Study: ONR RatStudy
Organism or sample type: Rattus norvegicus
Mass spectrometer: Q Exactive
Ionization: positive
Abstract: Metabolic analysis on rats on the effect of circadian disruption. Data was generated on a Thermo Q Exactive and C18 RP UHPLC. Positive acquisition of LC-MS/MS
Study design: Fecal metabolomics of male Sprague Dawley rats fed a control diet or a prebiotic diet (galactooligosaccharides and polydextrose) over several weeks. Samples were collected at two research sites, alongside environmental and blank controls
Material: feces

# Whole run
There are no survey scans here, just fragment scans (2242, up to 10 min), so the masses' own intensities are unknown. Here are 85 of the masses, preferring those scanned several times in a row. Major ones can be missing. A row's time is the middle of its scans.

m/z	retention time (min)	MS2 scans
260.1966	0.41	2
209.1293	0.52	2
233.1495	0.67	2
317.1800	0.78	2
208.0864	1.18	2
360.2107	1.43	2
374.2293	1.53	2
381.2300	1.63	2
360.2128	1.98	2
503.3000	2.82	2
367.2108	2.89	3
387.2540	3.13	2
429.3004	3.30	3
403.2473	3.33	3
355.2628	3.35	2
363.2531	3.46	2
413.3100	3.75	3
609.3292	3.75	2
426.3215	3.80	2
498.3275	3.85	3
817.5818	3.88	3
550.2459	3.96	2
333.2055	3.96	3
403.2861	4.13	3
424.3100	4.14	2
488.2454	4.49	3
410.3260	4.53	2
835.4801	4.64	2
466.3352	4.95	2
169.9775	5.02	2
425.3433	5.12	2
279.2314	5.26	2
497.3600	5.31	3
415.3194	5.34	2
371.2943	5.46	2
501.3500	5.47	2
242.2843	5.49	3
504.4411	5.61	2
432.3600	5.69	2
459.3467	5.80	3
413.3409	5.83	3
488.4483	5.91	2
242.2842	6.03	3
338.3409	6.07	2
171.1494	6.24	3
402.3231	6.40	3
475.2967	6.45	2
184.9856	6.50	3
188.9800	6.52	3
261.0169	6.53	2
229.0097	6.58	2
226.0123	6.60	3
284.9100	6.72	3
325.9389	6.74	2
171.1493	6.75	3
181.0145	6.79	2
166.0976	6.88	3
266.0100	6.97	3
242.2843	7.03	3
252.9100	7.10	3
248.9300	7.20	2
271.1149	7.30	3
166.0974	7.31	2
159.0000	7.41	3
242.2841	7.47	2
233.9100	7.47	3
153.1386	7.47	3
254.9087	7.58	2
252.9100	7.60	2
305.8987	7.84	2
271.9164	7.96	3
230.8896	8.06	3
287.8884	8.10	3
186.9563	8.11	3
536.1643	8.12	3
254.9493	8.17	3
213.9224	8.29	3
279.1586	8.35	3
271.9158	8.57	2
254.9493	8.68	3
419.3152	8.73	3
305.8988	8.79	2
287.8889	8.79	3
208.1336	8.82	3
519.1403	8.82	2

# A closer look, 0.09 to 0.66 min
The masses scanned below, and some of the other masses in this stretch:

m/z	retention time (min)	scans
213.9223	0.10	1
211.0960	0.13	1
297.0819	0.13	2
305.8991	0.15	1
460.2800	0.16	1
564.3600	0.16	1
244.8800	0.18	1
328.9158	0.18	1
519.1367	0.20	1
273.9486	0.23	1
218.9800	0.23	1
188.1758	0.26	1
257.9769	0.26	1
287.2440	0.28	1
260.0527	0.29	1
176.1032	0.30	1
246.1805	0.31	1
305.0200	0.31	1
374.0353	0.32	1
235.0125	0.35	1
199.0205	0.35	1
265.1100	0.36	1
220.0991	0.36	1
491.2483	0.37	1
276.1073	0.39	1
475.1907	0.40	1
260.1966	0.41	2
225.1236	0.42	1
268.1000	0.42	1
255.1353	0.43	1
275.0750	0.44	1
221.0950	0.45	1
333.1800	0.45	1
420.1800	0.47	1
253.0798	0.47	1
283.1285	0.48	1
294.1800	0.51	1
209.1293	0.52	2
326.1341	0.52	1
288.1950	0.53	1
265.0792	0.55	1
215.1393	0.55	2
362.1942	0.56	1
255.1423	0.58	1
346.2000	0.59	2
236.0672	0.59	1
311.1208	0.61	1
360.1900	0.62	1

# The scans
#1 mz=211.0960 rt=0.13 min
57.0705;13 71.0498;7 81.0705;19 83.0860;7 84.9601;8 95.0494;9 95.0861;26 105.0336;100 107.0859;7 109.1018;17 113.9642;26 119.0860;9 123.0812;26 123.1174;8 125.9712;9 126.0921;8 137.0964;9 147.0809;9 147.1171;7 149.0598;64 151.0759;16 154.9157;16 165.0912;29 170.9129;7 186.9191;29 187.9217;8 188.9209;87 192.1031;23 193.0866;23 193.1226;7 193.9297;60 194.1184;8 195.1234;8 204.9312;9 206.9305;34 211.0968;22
Likely formula C11H14O4 ([M+H]+, ion C11H15O4+).
Peak assignments: 57.0705 C4H9+ | 71.0498 C4H7O+ | 81.0705 C6H9+ | 83.0860 C6H11+ | 95.0494 C6H7O+ | 95.0861 C7H11+ | 105.0336 C7H5O+ | 107.0859 C8H11+ | 109.1018 C8H13+ | 119.0860 C9H11+ (loss of C2H4O4) | 123.0812 C8H11O+ (loss of C3H4O3) | 123.1174 C9H15+ (loss of C2O4) | 137.0964 C9H13O+ (loss of C2H2O3) | 147.0809 C10H11O+ (loss of CH2O2 + H2O) | 149.0598 C9H9O2+ (loss of C2H6O2) | 151.0759 C9H11O2+ (loss of C2H4O2) | 165.0912 C10H13O2+ (loss of CH2O2) | 193.0866 C11H13O3+ (loss of H2O) | 211.0968 C11H15O4+ (precursor)
Chance of each structure for C11H14O4 [M+H]+: 2-(2-Hydroxyethoxy)ethyl benzoate, O=C(OCCOCCO)c1ccccc1 (0.32) | other (0.68)

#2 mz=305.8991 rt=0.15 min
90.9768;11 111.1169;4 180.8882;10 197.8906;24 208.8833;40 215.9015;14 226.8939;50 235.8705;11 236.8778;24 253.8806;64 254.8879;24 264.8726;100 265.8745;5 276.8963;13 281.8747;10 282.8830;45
Reads as inorganic or metal-containing ion.

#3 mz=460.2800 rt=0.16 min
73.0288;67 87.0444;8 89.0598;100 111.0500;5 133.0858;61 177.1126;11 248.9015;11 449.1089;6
Small ions: 89.0598 C4H9O2+, 87.0444 C4H7O2+, 73.0288 C3H5O2+. Possible markers: 89.0598 (polyethylene glycol unit). Formula candidates: C21H44NNaO6P+, score 0.41; C25H38N3O5+, score 0.23.

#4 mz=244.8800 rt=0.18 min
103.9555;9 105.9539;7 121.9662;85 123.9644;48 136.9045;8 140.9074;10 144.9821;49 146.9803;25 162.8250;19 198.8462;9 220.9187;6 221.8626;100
Reads as inorganic or metal-containing ion.

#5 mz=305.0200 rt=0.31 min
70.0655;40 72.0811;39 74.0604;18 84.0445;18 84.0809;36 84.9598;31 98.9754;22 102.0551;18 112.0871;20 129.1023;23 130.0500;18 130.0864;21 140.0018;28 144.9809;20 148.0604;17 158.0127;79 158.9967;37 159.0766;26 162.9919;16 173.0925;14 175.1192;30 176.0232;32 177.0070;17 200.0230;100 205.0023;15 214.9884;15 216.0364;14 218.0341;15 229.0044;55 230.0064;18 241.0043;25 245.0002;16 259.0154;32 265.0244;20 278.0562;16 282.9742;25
Mass differences fit CH2O2 to 259.0154, C2H4O2 to 245.0002, CH2O2 + H2O to 241.0043. Small ions: 130.0500 C5H8NO3+, 102.0551 C4H8NO2+, 84.0809 C5H10N+, 84.0445 C4H6NO+, 74.0604 C3H8NO+, 72.0811 C4H10N+, 70.0655 C4H8N+. Possible markers: 84.0809 (lysine or pipecolate immonium), 84.0445 (glutamate or glutamine fragment), 70.0655 (proline immonium).

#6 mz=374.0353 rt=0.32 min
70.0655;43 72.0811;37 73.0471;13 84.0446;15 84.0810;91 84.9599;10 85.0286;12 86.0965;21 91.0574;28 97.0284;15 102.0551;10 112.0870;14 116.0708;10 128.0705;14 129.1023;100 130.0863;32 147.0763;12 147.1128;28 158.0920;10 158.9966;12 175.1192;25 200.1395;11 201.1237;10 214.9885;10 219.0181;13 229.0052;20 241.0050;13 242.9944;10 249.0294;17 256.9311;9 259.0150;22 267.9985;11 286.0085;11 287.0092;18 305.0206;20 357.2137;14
Small ions: 158.0920 C6H12N3O2+, 147.0763 C5H11N2O3+, 116.0708 C5H10NO2+, 102.0551 C4H8NO2+, 86.0965 C5H12N+, 85.0286 C4H5O2+, 84.0810 C5H10N+, 84.0446 C4H6NO+, 72.0811 C4H10N+, 70.0655 C4H8N+. Possible markers: 86.0965 (leucine or isoleucine immonium), 84.0810 (lysine or pipecolate immonium), 70.0655 (proline immonium).

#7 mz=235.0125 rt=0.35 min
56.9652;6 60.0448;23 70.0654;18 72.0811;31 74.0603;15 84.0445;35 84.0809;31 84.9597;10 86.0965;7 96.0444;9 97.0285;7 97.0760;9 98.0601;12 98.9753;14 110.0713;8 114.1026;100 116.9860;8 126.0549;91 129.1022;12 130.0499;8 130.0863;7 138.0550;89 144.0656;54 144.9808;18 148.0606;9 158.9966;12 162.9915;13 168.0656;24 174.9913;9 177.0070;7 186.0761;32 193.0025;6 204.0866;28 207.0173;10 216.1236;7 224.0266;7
Small ions: 130.0499 C5H8NO3+, 84.0445 C4H6NO+, 70.0654 C4H8N+, 60.0448 C2H6NO+. Possible markers: 84.0445 (glutamate or glutamine fragment), 70.0654 (proline immonium).

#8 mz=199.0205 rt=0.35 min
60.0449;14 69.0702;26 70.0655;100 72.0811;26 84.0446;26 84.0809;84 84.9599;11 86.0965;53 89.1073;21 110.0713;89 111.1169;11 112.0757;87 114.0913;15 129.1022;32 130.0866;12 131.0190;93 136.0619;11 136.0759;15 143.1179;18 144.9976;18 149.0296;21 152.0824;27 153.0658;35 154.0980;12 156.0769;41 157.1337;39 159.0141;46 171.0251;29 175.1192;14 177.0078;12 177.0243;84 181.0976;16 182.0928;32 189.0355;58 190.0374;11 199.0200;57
Mass differences fit CO to 171.0251.

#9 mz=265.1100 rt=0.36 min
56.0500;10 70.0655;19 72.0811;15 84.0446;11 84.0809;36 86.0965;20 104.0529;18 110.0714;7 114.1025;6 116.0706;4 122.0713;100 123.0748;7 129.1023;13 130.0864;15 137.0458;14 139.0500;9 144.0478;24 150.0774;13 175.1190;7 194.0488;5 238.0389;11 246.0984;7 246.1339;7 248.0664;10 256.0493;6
Tentative composition C12H17N4OS+. A better scan would help confirm this.
Peak assignments: 56.0500 C3H6N+ | 70.0655 C4H8N+ | 72.0811 C4H10N+ | 84.0446 C4H6NO+ | 84.0809 C5H10N+ | 86.0965 C5H12N+ | 104.0529 C4H10NS+ | 110.0714 C5H8N3+ | 114.1025 C5H12N3+ | 122.0713 C6H8N3+ | 129.1023 C6H13N2O+ | 137.0458 C5H5N4O+ | 144.0478 C6H10NOS+

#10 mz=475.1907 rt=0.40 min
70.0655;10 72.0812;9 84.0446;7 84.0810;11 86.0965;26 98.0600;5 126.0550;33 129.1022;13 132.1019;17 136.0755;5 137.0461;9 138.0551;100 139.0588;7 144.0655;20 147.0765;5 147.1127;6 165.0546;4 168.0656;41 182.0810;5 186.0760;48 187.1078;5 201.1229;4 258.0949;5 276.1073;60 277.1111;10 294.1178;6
Small ions: 147.1127 C6H15N2O2+, 144.0655 C6H10NO3+, 86.0965 C5H12N+, 84.0810 C5H10N+, 84.0446 C4H6NO+, 72.0812 C4H10N+, 70.0655 C4H8N+. Possible markers: 86.0965 (leucine or isoleucine immonium). Formula candidates: C20H31N2O11+, score 0.14.

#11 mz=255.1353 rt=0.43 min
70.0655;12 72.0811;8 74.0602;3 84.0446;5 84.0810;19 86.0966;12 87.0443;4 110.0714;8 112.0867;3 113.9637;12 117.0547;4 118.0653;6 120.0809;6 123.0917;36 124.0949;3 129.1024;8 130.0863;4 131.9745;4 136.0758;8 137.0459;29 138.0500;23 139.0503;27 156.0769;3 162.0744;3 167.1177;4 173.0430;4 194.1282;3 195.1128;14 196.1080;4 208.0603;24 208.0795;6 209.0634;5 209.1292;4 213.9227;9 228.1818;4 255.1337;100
Tentative composition C12H19N2O4+. A better scan would help confirm this.
Peak assignments: 70.0655 C4H8N+ | 72.0811 C4H10N+ | 74.0602 C3H8NO+ | 84.0446 C4H6NO+ | 84.0810 C5H10N+ | 86.0966 C5H12N+ | 87.0443 C4H7O2+ | 117.0547 C5H9O3+ | 118.0653 C8H8N+ | 120.0809 C8H10N+ | 123.0917 C7H11N2+ | 129.1024 C6H13N2O+ | 130.0863 C6H12NO2+ | 136.0758 C8H10NO+ | 139.0503 C6H7N2O2+ | 167.1177 C9H15N2O+ (loss of C3H4O3) | 195.1128 C10H15N2O2+ (loss of C2H4O2) | 209.1292 C11H17N2O2+ (loss of CH2O2) | 255.1337 C12H19N2O4+ (precursor)

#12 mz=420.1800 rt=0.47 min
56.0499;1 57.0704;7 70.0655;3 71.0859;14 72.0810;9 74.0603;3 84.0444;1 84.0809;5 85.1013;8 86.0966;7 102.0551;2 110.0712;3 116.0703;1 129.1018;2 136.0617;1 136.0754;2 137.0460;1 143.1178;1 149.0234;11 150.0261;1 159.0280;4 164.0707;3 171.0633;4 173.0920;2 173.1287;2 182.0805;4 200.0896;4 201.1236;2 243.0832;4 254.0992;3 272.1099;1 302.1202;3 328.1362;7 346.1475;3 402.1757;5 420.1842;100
Small ions: 116.0703 C5H10NO2+, 102.0551 C4H8NO2+, 86.0966 C5H12N+, 85.1013 C6H13+, 84.0809 C5H10N+, 84.0444 C4H6NO+, 74.0603 C3H8NO+, 72.0810 C4H10N+, 71.0859 C5H11+, 70.0655 C4H8N+, 57.0704 C4H9+, 56.0499 C3H6N+. Possible markers: 86.0966 (leucine or isoleucine immonium), 84.0809 (lysine or pipecolate immonium), 70.0655 (proline immonium).

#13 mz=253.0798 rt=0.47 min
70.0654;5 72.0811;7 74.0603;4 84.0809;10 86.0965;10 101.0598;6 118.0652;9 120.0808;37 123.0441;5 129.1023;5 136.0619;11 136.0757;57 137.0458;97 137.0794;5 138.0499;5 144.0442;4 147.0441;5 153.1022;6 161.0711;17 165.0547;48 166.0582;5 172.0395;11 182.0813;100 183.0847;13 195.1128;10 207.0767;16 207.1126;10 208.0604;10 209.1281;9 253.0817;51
Tentative composition C11H13N2O5+.
Peak assignments: 70.0654 C4H8N+ | 74.0603 C3H8NO+ | 84.0809 C5H10N+ | 101.0598 C5H9O2+ | 118.0652 C8H8N+ | 120.0808 C8H10N+ | 123.0441 C7H7O2+ | 136.0757 C8H10NO+ | 144.0442 C9H6NO+ | 147.0441 C9H7O2+ | 153.1022 C8H13N2O+ (loss of C3O4) | 161.0711 C9H9N2O+ (loss of C2H4O4) | 165.0547 C9H9O3+ (loss of C2H4N2O2) | 172.0395 C10H6NO2+ | 182.0813 C9H12NO3+ (loss of C2HNO2) | 207.0767 C10H11N2O3+ (loss of CH2O2) | 208.0604 C10H10NO4+ (loss of CH3NO) | 253.0817 C11H13N2O5+ (precursor)
Chance of each structure for C11H12N2O5 [M+H]+: NC(=O)C(=O)NC(Cc1ccc(O)cc1)C(=O)O (in silico) (0.12) | other (0.88)

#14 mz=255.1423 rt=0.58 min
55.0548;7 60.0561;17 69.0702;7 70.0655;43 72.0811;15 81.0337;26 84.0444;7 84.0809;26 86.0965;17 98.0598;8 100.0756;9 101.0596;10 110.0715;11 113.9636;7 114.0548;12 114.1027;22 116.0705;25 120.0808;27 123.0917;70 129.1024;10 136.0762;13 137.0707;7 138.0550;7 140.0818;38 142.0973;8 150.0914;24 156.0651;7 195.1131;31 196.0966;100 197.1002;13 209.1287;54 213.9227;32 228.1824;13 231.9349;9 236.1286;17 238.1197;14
Small ions: 116.0705 C5H10NO2+, 114.0548 C5H8NO2+, 86.0965 C5H12N+, 84.0809 C5H10N+, 84.0444 C4H6NO+, 72.0811 C4H10N+, 70.0655 C4H8N+, 69.0702 C5H9+, 55.0548 C4H7+. Possible markers: 86.0965 (leucine or isoleucine immonium), 84.0809 (lysine or pipecolate immonium), 70.0655 (proline immonium).

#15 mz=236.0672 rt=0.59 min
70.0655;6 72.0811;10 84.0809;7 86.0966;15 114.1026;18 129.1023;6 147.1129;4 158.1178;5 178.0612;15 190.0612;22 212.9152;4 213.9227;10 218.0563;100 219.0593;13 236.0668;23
Likely formula C10H9N3O4 ([M+H]+, ion C10H10N3O4+).
Peak assignments: 178.0612 C8H8N3O2+ (loss of C2H2O2) | 190.0612 C9H8N3O2+ (loss of CH2O2) | 218.0563 C10H8N3O3+ (loss of H2O) | 236.0668 C10H10N3O4+ (precursor)

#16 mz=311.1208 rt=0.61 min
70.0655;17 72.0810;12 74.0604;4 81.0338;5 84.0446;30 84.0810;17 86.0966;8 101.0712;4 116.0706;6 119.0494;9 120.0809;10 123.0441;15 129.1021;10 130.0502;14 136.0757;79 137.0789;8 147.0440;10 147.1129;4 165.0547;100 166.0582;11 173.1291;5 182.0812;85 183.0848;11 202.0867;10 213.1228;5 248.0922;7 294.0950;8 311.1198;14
Tentative composition C12H20N2NaO6+. Another ion of the same compound would help confirm this.
Peak assignments: 70.0655 C4H8N+ | 72.0810 C4H10N+ | 74.0604 C3H8NO+ | 81.0338 C5H5O+ | 84.0446 C4H6NO+ | 84.0810 C5H10N+ | 86.0966 C5H12N+ | 101.0712 C4H9N2O+ | 116.0706 C5H10NO2+ | 119.0494 C8H7O+ | 120.0809 C8H10N+ | 123.0441 C7H7O2+ | 129.1021 C6H13N2O+ | 130.0502 C5H8NO3+ | 136.0757 C8H10NO+ | 147.0440 C9H7O2+ | 147.1129 C6H15N2O2+ | 165.0547 C9H9O3+ | 182.0812 C9H12NO3+ | 213.1228 C10H17N2O3+ (loss of C2H3NaO3) | 294.0950 C12H17NNaO6+ (loss of NH3) | 311.1198 C12H20N2NaO6+ (precursor)

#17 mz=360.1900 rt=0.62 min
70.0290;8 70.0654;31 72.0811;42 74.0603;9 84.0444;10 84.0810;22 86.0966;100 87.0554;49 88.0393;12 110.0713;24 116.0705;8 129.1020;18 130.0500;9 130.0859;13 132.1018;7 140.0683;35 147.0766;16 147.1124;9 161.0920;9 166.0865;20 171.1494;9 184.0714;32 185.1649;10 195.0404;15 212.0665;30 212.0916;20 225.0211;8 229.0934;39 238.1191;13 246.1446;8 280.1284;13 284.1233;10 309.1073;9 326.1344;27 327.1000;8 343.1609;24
Small ions: 161.0920 C6H13N2O3+, 147.1124 C6H15N2O2+, 130.0500 C5H8NO3+, 116.0705 C5H10NO2+, 88.0393 C3H6NO2+, 87.0554 C3H7N2O+, 86.0966 C5H12N+, 84.0810 C5H10N+, 84.0444 C4H6NO+, 74.0603 C3H8NO+, 72.0811 C4H10N+, 70.0654 C4H8N+, 70.0290 C3H4NO+. Possible markers: 84.0810 (lysine or pipecolate immonium), 70.0654 (proline immonium). Formula candidates: C19H26N3O4+, score 0.38; C17H27N3NaO4+, score 0.11.

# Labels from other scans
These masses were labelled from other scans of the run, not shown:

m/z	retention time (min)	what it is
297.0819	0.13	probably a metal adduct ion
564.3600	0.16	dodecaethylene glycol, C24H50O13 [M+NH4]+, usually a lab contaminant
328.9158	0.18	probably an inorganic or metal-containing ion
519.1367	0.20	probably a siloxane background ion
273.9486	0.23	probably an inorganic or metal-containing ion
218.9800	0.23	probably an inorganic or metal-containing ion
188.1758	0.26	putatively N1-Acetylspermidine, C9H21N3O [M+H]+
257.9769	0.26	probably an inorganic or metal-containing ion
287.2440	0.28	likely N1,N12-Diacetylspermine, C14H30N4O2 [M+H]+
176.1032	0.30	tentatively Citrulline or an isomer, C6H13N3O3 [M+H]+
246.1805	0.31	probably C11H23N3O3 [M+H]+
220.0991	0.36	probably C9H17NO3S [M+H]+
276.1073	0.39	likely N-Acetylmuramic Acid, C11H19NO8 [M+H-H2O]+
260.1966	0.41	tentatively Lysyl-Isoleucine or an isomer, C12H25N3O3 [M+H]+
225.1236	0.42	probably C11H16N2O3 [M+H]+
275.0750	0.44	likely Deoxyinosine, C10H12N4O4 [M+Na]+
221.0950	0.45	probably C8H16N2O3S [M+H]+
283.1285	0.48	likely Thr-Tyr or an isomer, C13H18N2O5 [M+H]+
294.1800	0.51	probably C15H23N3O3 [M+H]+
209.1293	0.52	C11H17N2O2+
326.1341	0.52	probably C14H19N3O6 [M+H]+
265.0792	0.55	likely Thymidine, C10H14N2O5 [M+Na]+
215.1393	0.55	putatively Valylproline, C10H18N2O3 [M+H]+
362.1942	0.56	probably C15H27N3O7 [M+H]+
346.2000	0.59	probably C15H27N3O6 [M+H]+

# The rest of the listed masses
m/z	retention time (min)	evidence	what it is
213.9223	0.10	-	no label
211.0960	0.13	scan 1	probably C11H14O4 [M+H]+
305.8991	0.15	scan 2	probably an inorganic or metal-containing ion
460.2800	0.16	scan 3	no label
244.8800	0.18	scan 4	probably an inorganic or metal-containing ion
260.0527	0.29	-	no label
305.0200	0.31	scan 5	no label
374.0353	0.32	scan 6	no label
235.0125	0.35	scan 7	no label
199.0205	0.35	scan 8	no label
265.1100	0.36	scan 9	tentatively C12H17N4OS+
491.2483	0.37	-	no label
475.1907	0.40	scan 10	no label
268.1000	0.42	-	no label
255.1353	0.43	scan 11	tentatively C12H19N2O4+
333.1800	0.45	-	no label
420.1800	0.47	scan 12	no label
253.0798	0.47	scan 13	tentatively C11H13N2O5+
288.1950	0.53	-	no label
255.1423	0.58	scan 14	no label
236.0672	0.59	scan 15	probably C10H9N3O4 [M+H]+
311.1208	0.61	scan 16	tentatively C12H20N2NaO6+
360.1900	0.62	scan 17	no label